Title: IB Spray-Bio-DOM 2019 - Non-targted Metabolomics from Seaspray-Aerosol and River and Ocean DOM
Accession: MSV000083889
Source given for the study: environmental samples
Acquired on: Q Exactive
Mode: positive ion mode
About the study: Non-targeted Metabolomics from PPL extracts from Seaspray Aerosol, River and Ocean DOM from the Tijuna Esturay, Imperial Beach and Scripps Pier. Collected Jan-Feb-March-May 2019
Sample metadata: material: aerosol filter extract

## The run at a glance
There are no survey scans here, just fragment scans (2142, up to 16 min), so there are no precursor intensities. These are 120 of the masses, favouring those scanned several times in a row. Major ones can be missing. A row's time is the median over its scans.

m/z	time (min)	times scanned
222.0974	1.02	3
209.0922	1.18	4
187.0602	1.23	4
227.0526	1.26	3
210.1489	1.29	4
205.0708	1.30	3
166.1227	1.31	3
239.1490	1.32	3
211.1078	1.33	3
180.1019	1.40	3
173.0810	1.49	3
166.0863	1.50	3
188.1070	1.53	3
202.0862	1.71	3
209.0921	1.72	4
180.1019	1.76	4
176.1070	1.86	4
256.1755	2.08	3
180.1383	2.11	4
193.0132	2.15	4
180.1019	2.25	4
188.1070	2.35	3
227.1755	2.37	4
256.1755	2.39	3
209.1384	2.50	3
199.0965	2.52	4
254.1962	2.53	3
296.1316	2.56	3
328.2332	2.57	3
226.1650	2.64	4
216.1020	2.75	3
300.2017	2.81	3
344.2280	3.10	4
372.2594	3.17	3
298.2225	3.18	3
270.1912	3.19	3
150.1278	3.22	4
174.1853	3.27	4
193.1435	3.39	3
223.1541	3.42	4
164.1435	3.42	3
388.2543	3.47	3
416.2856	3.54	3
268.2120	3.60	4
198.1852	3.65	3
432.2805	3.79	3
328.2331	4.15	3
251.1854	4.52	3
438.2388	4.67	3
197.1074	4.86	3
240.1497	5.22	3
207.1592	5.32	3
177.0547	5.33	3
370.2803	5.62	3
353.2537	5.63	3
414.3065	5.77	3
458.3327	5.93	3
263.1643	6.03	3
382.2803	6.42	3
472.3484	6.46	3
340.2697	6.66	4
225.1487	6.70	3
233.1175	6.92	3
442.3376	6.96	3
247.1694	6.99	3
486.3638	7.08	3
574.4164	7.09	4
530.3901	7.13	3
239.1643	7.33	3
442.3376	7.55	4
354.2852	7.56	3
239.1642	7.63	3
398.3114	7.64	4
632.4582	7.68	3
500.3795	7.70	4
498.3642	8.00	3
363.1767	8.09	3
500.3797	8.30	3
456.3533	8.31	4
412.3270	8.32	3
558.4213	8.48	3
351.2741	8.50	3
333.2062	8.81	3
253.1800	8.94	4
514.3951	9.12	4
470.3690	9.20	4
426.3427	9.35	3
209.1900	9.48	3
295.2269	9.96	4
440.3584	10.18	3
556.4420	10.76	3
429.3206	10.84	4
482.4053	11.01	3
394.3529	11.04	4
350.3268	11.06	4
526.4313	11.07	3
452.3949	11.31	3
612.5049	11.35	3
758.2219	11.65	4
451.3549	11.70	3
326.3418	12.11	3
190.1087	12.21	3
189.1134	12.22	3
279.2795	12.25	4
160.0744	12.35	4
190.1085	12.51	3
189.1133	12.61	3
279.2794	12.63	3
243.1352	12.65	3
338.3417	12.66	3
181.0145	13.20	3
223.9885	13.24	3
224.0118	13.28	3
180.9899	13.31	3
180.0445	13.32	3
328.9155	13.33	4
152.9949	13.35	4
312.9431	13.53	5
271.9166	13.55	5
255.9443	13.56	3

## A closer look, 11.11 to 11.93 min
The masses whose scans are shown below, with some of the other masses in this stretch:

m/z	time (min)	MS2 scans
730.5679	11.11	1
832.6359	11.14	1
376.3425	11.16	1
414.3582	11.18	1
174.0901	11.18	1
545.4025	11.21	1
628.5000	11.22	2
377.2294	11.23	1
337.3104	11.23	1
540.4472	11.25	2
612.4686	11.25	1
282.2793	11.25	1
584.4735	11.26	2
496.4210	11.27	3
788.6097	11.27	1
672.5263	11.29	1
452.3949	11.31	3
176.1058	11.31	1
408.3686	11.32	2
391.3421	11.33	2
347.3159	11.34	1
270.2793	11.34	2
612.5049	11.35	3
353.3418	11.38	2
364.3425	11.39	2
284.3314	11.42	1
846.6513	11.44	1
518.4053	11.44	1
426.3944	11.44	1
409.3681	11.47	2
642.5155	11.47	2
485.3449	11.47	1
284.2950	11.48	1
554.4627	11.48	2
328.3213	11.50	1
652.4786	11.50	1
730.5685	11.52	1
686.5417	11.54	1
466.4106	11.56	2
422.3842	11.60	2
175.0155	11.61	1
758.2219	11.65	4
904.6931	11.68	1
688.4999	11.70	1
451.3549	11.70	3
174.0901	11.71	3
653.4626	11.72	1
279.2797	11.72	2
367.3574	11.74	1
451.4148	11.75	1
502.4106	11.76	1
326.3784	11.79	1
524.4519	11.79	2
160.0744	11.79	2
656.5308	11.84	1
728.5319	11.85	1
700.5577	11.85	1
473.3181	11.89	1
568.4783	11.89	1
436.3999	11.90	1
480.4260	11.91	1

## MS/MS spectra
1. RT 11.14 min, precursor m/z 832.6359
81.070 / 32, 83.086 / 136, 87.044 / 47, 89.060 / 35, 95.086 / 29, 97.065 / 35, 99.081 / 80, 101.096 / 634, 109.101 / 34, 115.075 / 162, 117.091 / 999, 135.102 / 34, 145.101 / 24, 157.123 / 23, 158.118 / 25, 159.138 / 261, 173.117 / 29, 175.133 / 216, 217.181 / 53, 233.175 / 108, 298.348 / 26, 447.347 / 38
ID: Ion C42H90NO14+, likely [M+NH4]+ of C42H86O14; structure open.
Possible structures for C42H86O14 [M+NH4]+ (probability):
- 0.13 CC(O)COC(C)COC(C)COC(C)COC(C)COC(C)COC(C)COC(C)COC(C)COC(C)COC(C)COC(C)COC(C)COC(C)C (in silico)
- 0.07 CCCOOCC(C)OCC(C)OCC(C)OCC(C)OCC(C)OCC(C)OCC(C)OCC(C)OCC(C)OCC(C)OCC(C)OCC(C)OCCC
- 0.80 not listed
Assigned peaks:
- m/z 83.086 C6H11+
- m/z 87.044 C4H7O2+
- m/z 99.081 C6H11O+
- m/z 101.096 C6H13O+
- m/z 115.075 C6H11O2+
- m/z 117.091 C6H13O2+
- m/z 159.138 C9H19O2+
- m/z 175.133 C9H19O3+
- m/z 217.181 C12H25O3+
- m/z 233.175 C12H25O4+

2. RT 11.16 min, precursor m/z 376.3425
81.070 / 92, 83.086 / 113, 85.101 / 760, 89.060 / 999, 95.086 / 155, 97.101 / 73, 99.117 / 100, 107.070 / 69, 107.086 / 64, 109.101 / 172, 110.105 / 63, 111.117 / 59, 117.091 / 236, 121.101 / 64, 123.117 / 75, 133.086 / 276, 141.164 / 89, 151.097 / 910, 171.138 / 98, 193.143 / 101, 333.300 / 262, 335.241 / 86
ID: Best ion formula, uncertain: C21H46NO4+.
Assigned peaks:
- m/z 81.070 C6H9+
- m/z 83.086 C6H11+
- m/z 85.101 C6H13+
- m/z 95.086 C7H11+
- m/z 97.101 C7H13+
- m/z 99.117 C7H15+
- m/z 107.070 C4H11O3+
- m/z 107.086 C8H11+
- m/z 109.101 C8H13+
- m/z 111.117 C8H15+
- m/z 117.091 C6H13O2+
- m/z 121.101 C9H13+
- m/z 123.117 C9H15+
- m/z 141.164 C10H21+
- m/z 151.097 C6H15O4+
- m/z 171.138 C10H19O2+
- m/z 193.143 C9H21O4+
- m/z 333.300 C19H41O4+ loss of C2H5N

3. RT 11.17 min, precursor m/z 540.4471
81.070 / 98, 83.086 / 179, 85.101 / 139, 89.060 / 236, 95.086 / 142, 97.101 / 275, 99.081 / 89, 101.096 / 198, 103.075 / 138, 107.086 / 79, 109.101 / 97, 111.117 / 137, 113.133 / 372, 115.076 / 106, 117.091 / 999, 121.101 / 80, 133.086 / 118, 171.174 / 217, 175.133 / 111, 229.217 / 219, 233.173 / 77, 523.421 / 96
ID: Ion C28H62NO8+, likely [M+NH4]+ of C28H58O8; structure open. This scan alone may not settle the call.
Assigned peaks:
- m/z 81.070 C6H9+
- m/z 83.086 C6H11+
- m/z 85.101 C6H13+
- m/z 95.086 C7H11+
- m/z 97.101 C7H13+
- m/z 99.081 C6H11O+
- m/z 101.096 C6H13O+
- m/z 103.075 C5H11O2+
- m/z 107.086 C8H11+
- m/z 109.101 C8H13+
- m/z 111.117 C8H15+
- m/z 113.133 C8H17+
- m/z 115.076 C6H11O2+
- m/z 117.091 C6H13O2+
- m/z 121.101 C9H13+
- m/z 171.174 C11H23O+
- m/z 175.133 C9H19O3+
- m/z 229.217 C14H29O2+
- m/z 523.421 C28H59O8+ loss of NH3

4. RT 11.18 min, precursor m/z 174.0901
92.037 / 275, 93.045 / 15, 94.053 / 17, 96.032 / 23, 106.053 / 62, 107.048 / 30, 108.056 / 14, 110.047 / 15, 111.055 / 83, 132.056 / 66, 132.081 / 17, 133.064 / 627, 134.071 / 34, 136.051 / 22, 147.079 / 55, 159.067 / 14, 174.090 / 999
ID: Fragments with one fitting formula: 134.071 C7H8N3+, 132.056 C7H6N3+. No confident formula. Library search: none.

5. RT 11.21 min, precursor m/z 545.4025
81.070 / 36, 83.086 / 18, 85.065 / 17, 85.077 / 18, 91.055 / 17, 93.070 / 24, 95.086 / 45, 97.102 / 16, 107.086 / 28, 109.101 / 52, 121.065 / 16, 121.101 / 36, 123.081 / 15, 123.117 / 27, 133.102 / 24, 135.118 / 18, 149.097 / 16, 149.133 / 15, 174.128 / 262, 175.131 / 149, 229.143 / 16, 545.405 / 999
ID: Appears at about the same time as scan 3, and the two masses fit one molecule, C28H58O8, as [M+NH4]+ there and [M+Na]+ here. So this ion is probably C28H58NaO8+.

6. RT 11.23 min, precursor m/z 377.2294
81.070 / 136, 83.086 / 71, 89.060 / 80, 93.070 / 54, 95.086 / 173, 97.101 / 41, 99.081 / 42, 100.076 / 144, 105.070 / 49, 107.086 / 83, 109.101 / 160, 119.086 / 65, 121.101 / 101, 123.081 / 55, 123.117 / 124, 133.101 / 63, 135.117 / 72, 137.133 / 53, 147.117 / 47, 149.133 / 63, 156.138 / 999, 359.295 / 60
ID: Fragments with one fitting formula: 156.138 C9H18NO+, 149.133 C11H17+, 135.117 C10H15+, 133.101 C10H13+, 123.117 C9H15+, 123.081 C8H11O+, 121.101 C9H13+, 119.086 C9H11+, 109.101 C8H13+, 107.086 C8H11+, 100.076 C5H10NO+, 95.086 C7H11+, 93.070 C7H9+, 89.060 C4H9O2+, 83.086 C6H11+, 81.070 C6H9+. No confident formula. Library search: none.

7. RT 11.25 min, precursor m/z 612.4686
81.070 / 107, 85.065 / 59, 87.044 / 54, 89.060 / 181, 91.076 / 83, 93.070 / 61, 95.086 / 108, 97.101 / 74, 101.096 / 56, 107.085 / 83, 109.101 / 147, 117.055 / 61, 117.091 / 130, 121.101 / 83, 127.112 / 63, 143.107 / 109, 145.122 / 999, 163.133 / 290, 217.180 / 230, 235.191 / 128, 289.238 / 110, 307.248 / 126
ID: Ion C31H66NO10+, likely [M+NH4]+ of C31H62O10; structure open. This scan alone may not settle the call.
Assigned peaks:
- m/z 81.070 C6H9+
- m/z 85.065 C5H9O+
- m/z 87.044 C4H7O2+
- m/z 89.060 C4H9O2+
- m/z 91.076 C4H11O2+
- m/z 93.070 C7H9+
- m/z 95.086 C7H11+
- m/z 97.101 C7H13+
- m/z 101.096 C6H13O+
- m/z 107.085 C8H11+
- m/z 109.101 C8H13+
- m/z 117.055 C5H9O3+
- m/z 117.091 C6H13O2+
- m/z 121.101 C9H13+
- m/z 127.112 C8H15O+
- m/z 143.107 C8H15O2+
- m/z 145.122 C8H17O2+
- m/z 163.133 C8H19O3+
- m/z 217.180 C12H25O3+
- m/z 235.191 C12H27O4+
- m/z 289.238 C16H33O4+
- m/z 307.248 C16H35O5+

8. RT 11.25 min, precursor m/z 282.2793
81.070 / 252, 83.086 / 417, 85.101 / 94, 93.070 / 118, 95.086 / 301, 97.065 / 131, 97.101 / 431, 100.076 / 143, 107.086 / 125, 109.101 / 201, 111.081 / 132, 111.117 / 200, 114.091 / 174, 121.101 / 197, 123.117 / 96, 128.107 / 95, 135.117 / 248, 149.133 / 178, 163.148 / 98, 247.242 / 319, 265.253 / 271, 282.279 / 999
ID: A weak lead: FA 18:1 amide, C18H35NO, [M+H]+.
Assigned peaks:
- m/z 81.070 C6H9+
- m/z 83.086 C6H11+
- m/z 85.101 C6H13+
- m/z 93.070 C7H9+
- m/z 95.086 C7H11+
- m/z 97.065 C6H9O+
- m/z 97.101 C7H13+
- m/z 100.076 C5H10NO+
- m/z 107.086 C8H11+
- m/z 109.101 C8H13+
- m/z 111.081 C7H11O+
- m/z 111.117 C8H15+
- m/z 114.091 C6H12NO+
- m/z 121.101 C9H13+
- m/z 123.117 C9H15+
- m/z 128.107 C7H14NO+
- m/z 135.117 C10H15+
- m/z 149.133 C11H17+
- m/z 247.242 C18H31+ loss of H2O + NH3
- m/z 265.253 C18H33O+ loss of NH3
- m/z 282.279 C18H36NO+ (precursor)

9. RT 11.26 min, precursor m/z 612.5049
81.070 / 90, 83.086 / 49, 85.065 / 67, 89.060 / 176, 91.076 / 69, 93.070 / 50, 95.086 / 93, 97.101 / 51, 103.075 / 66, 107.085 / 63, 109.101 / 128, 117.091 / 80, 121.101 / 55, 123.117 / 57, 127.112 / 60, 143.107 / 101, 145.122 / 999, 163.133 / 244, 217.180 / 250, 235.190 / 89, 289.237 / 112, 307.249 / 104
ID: Ion C32H70NO9+, likely [M+NH4]+ of C32H66O9; structure open.
Possible structures for C32H66O9 [M+NH4]+ (probability):
- 0.10 CCC(O)COC(CC)COC(CC)COC(CC)COC(CC)COC(CC)COC(CC)COC(CC)CO
- 0.07 OCCCCOCCCCOCCCCOCCCCOCCCCOCCCCOCCCCOCCCCO
- 0.83 not listed
Assigned peaks:
- m/z 81.070 C6H9+
- m/z 83.086 C6H11+
- m/z 85.065 C5H9O+
- m/z 91.076 C4H11O2+
- m/z 93.070 C7H9+
- m/z 95.086 C7H11+
- m/z 97.101 C7H13+
- m/z 103.075 C5H11O2+
- m/z 107.085 C8H11+
- m/z 109.101 C8H13+
- m/z 117.091 C6H13O2+
- m/z 121.101 C9H13+
- m/z 123.117 C9H15+
- m/z 127.112 C8H15O+
- m/z 143.107 C8H15O2+
- m/z 145.122 C8H17O2+
- m/z 163.133 C8H19O3+
- m/z 217.180 C12H25O3+
- m/z 235.190 C12H27O4+
- m/z 289.237 C16H33O4+

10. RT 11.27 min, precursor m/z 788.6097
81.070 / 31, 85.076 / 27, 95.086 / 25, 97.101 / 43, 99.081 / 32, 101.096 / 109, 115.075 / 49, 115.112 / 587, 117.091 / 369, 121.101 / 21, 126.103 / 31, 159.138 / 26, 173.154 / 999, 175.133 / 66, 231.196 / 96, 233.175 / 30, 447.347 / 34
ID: Ion C40H86NO13+, likely [M+NH4]+ of C40H82O13; structure open.
Possible structures for C40H82O13 [M+NH4]+ (probability):
- 0.49 CCCCOCC(C)OCC(C)OCC(C)OCC(C)OCC(C)OCC(C)OCC(C)OCC(C)OCC(C)OCC(C)OCC(C)OCC(C)O
- 0.15 CCCCOC(C)COC(C)COC(C)COC(C)COC(C)COC(C)COC(C)COC(C)COC(C)COC(C)COC(C)COC(C)CO
- 0.36 not listed
Assigned peaks:
- m/z 97.101 C7H13+
- m/z 101.096 C6H13O+
- m/z 115.075 C6H11O2+
- m/z 115.112 C7H15O+
- m/z 117.091 C6H13O2+
- m/z 173.154 C10H21O2+
- m/z 175.133 C9H19O3+
- m/z 231.196 C13H27O3+

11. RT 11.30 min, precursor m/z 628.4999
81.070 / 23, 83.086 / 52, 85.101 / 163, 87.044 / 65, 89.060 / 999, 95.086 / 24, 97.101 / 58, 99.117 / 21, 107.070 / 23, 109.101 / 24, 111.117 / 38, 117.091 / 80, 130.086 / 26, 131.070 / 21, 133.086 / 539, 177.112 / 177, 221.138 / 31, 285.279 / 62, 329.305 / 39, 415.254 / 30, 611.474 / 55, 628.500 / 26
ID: Ion C32H70NO10+, likely [M+NH4]+ of C32H66O10; structure open.
Assigned peaks:
- m/z 83.086 C6H11+
- m/z 85.101 C6H13+
- m/z 87.044 C4H7O2+
- m/z 89.060 C4H9O2+
- m/z 97.101 C7H13+
- m/z 117.091 C6H13O2+
- m/z 133.086 C6H13O3+
- m/z 177.112 C8H17O4+
- m/z 285.279 C18H37O2+
- m/z 611.474 C32H67O10+ loss of NH3
- m/z 628.500 C32H70NO10+ (precursor)

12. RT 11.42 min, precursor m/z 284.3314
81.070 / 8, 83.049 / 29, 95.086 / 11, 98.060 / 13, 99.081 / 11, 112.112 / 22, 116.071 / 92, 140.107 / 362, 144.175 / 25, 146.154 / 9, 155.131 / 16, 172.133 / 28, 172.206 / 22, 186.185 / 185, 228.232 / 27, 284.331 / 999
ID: Fragments with one fitting formula: 172.206 C11H26N+, 144.175 C9H22N+, 83.049 C5H7O+. No confident formula. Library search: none.

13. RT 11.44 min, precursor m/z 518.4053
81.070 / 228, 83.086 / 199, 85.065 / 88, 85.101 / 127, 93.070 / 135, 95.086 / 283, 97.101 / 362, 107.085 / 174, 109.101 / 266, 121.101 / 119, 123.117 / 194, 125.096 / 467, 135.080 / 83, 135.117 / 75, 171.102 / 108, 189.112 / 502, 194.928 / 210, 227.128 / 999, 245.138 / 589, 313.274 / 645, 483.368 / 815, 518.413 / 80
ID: Best ion formula, uncertain: C28H56NO7+.
Assigned peaks:
- m/z 81.070 C6H9+
- m/z 83.086 C6H11+
- m/z 85.065 C5H9O+
- m/z 85.101 C6H13+
- m/z 93.070 C7H9+
- m/z 95.086 C7H11+
- m/z 97.101 C7H13+
- m/z 107.085 C8H11+
- m/z 109.101 C8H13+
- m/z 121.101 C9H13+
- m/z 123.117 C9H15+
- m/z 125.096 C8H13O+
- m/z 135.080 C9H11O+
- m/z 135.117 C10H15+
- m/z 171.102 C9H15O3+
- m/z 189.112 C9H17O4+
- m/z 227.128 C12H19O4+
- m/z 245.138 C12H21O5+
- m/z 313.274 C19H37O3+
- m/z 483.368 C28H51O6+ loss of H2O + NH3

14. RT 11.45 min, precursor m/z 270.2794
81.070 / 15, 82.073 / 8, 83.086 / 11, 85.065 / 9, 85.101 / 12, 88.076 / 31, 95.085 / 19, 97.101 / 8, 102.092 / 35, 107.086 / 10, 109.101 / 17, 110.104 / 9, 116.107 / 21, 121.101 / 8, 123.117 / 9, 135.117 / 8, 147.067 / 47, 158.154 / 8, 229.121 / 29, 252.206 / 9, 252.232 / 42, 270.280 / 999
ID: Ion C17H36NO+, likely [M+H]+ of C17H35NO; structure open.
Assigned peaks:
- m/z 81.070 C6H9+
- m/z 83.086 C6H11+
- m/z 85.065 C5H9O+
- m/z 85.101 C6H13+
- m/z 88.076 C4H10NO+
- m/z 95.085 C7H11+
- m/z 97.101 C7H13+
- m/z 102.092 C5H12NO+
- m/z 107.086 C8H11+
- m/z 109.101 C8H13+
- m/z 116.107 C6H14NO+
- m/z 121.101 C9H13+
- m/z 123.117 C9H15+
- m/z 135.117 C10H15+
- m/z 158.154 C9H20NO+
- m/z 270.280 C17H36NO+ (precursor)

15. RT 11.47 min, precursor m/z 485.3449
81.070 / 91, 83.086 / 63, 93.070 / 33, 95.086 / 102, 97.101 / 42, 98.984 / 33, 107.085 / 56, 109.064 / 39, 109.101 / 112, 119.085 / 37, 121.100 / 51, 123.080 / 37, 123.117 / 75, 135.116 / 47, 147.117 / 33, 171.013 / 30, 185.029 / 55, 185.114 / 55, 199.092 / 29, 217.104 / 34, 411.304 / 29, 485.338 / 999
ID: Fragments with one fitting formula: 147.117 C11H15+, 123.117 C9H15+, 109.101 C8H13+, 97.101 C7H13+, 95.086 C7H11+, 93.070 C7H9+, 83.086 C6H11+, 81.070 C6H9+. No confident formula. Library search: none.

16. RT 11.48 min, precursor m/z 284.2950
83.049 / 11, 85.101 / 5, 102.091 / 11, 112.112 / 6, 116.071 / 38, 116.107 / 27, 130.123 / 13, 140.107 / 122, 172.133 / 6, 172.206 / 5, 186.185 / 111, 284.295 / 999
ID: Ion C18H38NO+, likely [M+H]+ of C18H37NO; structure open.

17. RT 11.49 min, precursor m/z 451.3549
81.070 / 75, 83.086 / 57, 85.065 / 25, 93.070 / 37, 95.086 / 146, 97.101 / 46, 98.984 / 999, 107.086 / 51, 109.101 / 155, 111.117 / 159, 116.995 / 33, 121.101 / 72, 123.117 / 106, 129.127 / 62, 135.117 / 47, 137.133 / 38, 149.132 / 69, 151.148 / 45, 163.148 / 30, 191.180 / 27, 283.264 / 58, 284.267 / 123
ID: Ion C24H52O5P+, likely [M+H]+ of C24H51O5P; structure open. Class: Organic phosphoric acids and derivatives.
Assigned peaks:
- m/z 81.070 C6H9+
- m/z 83.086 C6H11+
- m/z 95.086 C7H11+
- m/z 97.101 C7H13+
- m/z 98.984 H4O4P+
- m/z 107.086 C8H11+
- m/z 109.101 C8H13+
- m/z 111.117 C8H15+
- m/z 121.101 C9H13+
- m/z 123.117 C9H15+
- m/z 129.127 C8H17O+
- m/z 135.117 C10H15+
- m/z 149.132 C11H17+
- m/z 151.148 C11H19+
- m/z 283.264 C18H35O2+

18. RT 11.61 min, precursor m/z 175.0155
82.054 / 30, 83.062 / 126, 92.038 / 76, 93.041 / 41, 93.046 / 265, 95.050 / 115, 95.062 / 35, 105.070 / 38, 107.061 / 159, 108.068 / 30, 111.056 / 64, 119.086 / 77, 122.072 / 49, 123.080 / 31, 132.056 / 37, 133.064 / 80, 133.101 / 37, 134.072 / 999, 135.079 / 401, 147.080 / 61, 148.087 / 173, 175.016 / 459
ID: Best ion formula, uncertain: C6H8O4P+. Some main peaks are unassigned, so the spectrum may be mixed.

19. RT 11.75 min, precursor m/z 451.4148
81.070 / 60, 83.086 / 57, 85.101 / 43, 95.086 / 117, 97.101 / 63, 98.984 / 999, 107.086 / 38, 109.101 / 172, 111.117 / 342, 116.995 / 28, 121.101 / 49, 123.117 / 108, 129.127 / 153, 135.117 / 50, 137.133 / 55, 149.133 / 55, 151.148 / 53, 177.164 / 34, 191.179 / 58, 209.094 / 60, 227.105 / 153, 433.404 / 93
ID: Fragments with one fitting formula: 151.148 C11H19+, 149.133 C11H17+, 137.133 C10H17+, 129.127 C8H17O+, 123.117 C9H15+, 111.117 C8H15+, 109.101 C8H13+, 97.101 C7H13+, 95.086 C7H11+, 83.086 C6H11+, 81.070 C6H9+. No confident formula. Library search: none.

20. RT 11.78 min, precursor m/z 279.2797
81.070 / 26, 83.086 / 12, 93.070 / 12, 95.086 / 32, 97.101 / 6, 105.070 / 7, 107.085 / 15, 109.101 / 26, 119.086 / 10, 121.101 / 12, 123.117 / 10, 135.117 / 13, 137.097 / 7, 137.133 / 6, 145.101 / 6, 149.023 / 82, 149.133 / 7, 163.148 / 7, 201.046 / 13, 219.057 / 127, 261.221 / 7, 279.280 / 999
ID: Fragments with one fitting formula: 163.148 C12H19+, 149.133 C11H17+, 135.117 C10H15+, 123.117 C9H15+, 121.101 C9H13+, 109.101 C8H13+, 107.085 C8H11+, 95.086 C7H11+, 93.070 C7H9+, 83.086 C6H11+, 81.070 C6H9+. No confident formula. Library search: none.

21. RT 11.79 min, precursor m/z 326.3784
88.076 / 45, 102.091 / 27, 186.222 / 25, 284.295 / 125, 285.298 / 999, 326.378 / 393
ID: Best ion formula, uncertain: C22H48N+. Some main peaks are unassigned, so the spectrum may be mixed.

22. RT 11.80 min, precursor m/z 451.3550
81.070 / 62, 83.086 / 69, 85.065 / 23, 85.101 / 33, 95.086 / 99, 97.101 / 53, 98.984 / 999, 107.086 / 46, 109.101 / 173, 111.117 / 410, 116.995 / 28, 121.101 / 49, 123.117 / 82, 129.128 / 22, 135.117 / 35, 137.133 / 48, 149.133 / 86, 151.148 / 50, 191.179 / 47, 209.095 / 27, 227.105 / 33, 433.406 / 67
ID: Ion C24H52O5P+, likely [M+H]+ of C24H51O5P; structure open.
Assigned peaks:
- m/z 81.070 C6H9+
- m/z 83.086 C6H11+
- m/z 95.086 C7H11+
- m/z 97.101 C7H13+
- m/z 98.984 H4O4P+
- m/z 107.086 C8H11+
- m/z 109.101 C8H13+
- m/z 111.117 C8H15+
- m/z 121.101 C9H13+
- m/z 123.117 C9H15+
- m/z 137.133 C10H17+
- m/z 149.133 C11H17+
- m/z 151.148 C11H19+
- m/z 191.179 C14H23+

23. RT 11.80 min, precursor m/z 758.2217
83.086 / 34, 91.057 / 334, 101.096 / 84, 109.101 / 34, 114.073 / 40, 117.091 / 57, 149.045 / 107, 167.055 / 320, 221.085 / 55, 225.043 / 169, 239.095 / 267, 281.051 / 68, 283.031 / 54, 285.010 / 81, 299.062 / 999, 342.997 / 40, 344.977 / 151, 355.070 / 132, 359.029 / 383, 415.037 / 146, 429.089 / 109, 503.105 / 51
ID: Likely siloxane background ion.

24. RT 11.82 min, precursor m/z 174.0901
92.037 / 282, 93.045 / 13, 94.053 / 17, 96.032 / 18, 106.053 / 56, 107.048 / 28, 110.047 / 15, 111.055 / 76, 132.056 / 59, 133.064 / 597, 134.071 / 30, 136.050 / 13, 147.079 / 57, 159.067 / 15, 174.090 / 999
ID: Fragments with one fitting formula: 132.056 C7H6N3+. No confident formula. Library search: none.

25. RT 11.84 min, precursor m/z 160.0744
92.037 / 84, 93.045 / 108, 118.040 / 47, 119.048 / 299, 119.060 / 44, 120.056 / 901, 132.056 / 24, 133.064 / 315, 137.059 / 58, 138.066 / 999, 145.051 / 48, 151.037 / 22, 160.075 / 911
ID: Neutral losses: HCN to 133.064. Fragments with one fitting formula: 120.056 C6H6N3+, 93.045 C5H5N2+. No confident formula. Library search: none.

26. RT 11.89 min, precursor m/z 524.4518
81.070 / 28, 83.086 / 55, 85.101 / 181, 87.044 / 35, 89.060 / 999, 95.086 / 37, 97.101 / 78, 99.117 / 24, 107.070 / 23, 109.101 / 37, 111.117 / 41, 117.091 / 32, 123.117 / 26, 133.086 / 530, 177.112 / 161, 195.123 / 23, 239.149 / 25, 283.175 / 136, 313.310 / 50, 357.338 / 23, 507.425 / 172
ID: Tentatively CCCCCCCCCCCCCCCCOCCOCCOCCOCCOCCOCCO or a related isomer (C28H58O7, [M+NH4]+).
Assigned peaks:
- m/z 83.086 C6H11+
- m/z 85.101 C6H13+
- m/z 97.101 C7H13+
- m/z 111.117 C8H15+
- m/z 283.175 C12H27O7+
- m/z 507.425 C28H59O7+ loss of NH3

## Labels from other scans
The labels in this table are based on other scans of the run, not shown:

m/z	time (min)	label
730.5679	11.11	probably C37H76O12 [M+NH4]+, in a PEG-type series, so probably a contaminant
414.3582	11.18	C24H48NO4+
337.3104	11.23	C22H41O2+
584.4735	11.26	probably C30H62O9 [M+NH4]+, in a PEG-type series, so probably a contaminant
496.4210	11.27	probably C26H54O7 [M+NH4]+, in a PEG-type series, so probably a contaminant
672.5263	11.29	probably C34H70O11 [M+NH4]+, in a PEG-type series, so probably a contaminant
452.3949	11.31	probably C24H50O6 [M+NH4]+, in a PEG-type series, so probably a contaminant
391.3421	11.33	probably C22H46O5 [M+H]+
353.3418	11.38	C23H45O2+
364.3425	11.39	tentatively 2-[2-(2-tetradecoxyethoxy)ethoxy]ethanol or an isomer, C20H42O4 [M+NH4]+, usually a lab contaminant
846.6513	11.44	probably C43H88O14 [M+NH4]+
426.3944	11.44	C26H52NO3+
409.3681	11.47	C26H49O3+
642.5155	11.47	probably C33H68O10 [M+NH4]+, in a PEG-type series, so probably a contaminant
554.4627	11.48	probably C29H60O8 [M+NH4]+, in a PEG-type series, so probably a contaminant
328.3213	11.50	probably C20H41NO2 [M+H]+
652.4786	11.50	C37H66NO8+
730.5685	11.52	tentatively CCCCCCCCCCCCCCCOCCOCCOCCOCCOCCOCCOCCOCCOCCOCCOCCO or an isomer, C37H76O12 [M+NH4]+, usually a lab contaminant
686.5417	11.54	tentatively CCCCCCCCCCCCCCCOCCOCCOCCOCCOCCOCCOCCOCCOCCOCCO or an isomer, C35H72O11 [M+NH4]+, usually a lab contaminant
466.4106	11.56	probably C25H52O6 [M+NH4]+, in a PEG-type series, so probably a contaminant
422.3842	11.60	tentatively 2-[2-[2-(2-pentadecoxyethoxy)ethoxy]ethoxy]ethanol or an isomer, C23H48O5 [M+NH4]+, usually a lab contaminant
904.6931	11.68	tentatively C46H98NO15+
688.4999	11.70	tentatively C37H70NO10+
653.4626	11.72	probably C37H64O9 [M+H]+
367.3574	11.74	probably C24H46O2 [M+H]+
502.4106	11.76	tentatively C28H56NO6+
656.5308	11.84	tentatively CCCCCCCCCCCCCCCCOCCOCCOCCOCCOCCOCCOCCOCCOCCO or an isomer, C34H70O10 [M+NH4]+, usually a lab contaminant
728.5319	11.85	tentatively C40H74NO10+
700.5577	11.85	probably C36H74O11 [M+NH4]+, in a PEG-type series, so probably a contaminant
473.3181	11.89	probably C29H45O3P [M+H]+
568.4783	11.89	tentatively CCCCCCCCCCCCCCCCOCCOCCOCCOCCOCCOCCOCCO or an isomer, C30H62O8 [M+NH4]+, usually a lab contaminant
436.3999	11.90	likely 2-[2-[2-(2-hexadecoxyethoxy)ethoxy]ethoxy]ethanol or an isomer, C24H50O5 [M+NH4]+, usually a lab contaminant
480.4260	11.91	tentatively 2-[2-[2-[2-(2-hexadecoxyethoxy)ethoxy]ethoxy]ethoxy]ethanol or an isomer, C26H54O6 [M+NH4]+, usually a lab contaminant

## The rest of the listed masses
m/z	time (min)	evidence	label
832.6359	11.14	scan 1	probably C42H86O14 [M+NH4]+
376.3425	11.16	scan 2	tentatively C21H46NO4+
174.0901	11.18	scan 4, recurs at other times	unlabelled (perhaps background, or a peak's tail)
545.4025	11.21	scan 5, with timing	probably [M+Na]+ of the molecule that gives 540.4472 (C28H58O8), in a PEG-type series, so probably a contaminant
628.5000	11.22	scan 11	probably C32H66O10 [M+NH4]+, in a PEG-type series, so probably a contaminant
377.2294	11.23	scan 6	unlabelled
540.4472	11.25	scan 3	probably C28H58O8 [M+NH4]+, in a PEG-type series, so probably a contaminant
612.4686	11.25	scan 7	probably C31H62O10 [M+NH4]+
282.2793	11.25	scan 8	tentatively FA 18:1 amide, C18H35NO [M+H]+, usually a lab contaminant
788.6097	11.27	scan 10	probably C40H82O13 [M+NH4]+
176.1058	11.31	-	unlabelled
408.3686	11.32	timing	probably [M+NH4]+ of the molecule that gives 391.3421 (C22H46O5)
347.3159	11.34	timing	probably [M+H]+ of the molecule that gives 364.3425 (tentatively 2-[2-(2-tetradecoxyethoxy)ethoxy]ethanol or an isomer), usually a lab contaminant
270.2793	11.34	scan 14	probably C17H35NO [M+H]+
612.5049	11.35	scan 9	probably C32H66O9 [M+NH4]+, in a PEG-type series, so probably a contaminant
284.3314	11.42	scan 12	unlabelled
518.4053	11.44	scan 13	tentatively C28H56NO7+
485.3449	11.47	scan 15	unlabelled
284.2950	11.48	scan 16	probably C18H37NO [M+H]+
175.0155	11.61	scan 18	tentatively C6H8O4P+ (the spectrum may be mixed)
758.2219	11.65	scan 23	probably a siloxane background ion
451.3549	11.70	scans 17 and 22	probably C24H51O5P [M+H]+
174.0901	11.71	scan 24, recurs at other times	unlabelled (perhaps background, or a peak's tail)
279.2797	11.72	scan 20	unlabelled
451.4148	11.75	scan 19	unlabelled
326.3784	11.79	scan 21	tentatively C22H48N+ (the spectrum may be mixed)
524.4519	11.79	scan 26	tentatively CCCCCCCCCCCCCCCCOCCOCCOCCOCCOCCOCCO or an isomer, C28H58O7 [M+NH4]+, usually a lab contaminant
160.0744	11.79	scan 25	unlabelled

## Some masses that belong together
- At 11.25 min, 2 masses probably come from one molecule, C28H58O8, in a PEG-type series, so probably a contaminant: 540.4472 [M+NH4]+ and 545.4025 [M+Na]+.
- At 11.33 min, 2 masses probably come from one molecule, C22H46O5: 391.3421 [M+H]+ and 408.3686 [M+NH4]+.
- At 11.39 min, 2 masses probably come from one molecule, tentatively 2-[2-(2-tetradecoxyethoxy)ethoxy]ethanol or an isomer (C20H42O4), usually a lab contaminant: 364.3425 [M+NH4]+ and 347.3159 [M+H]+.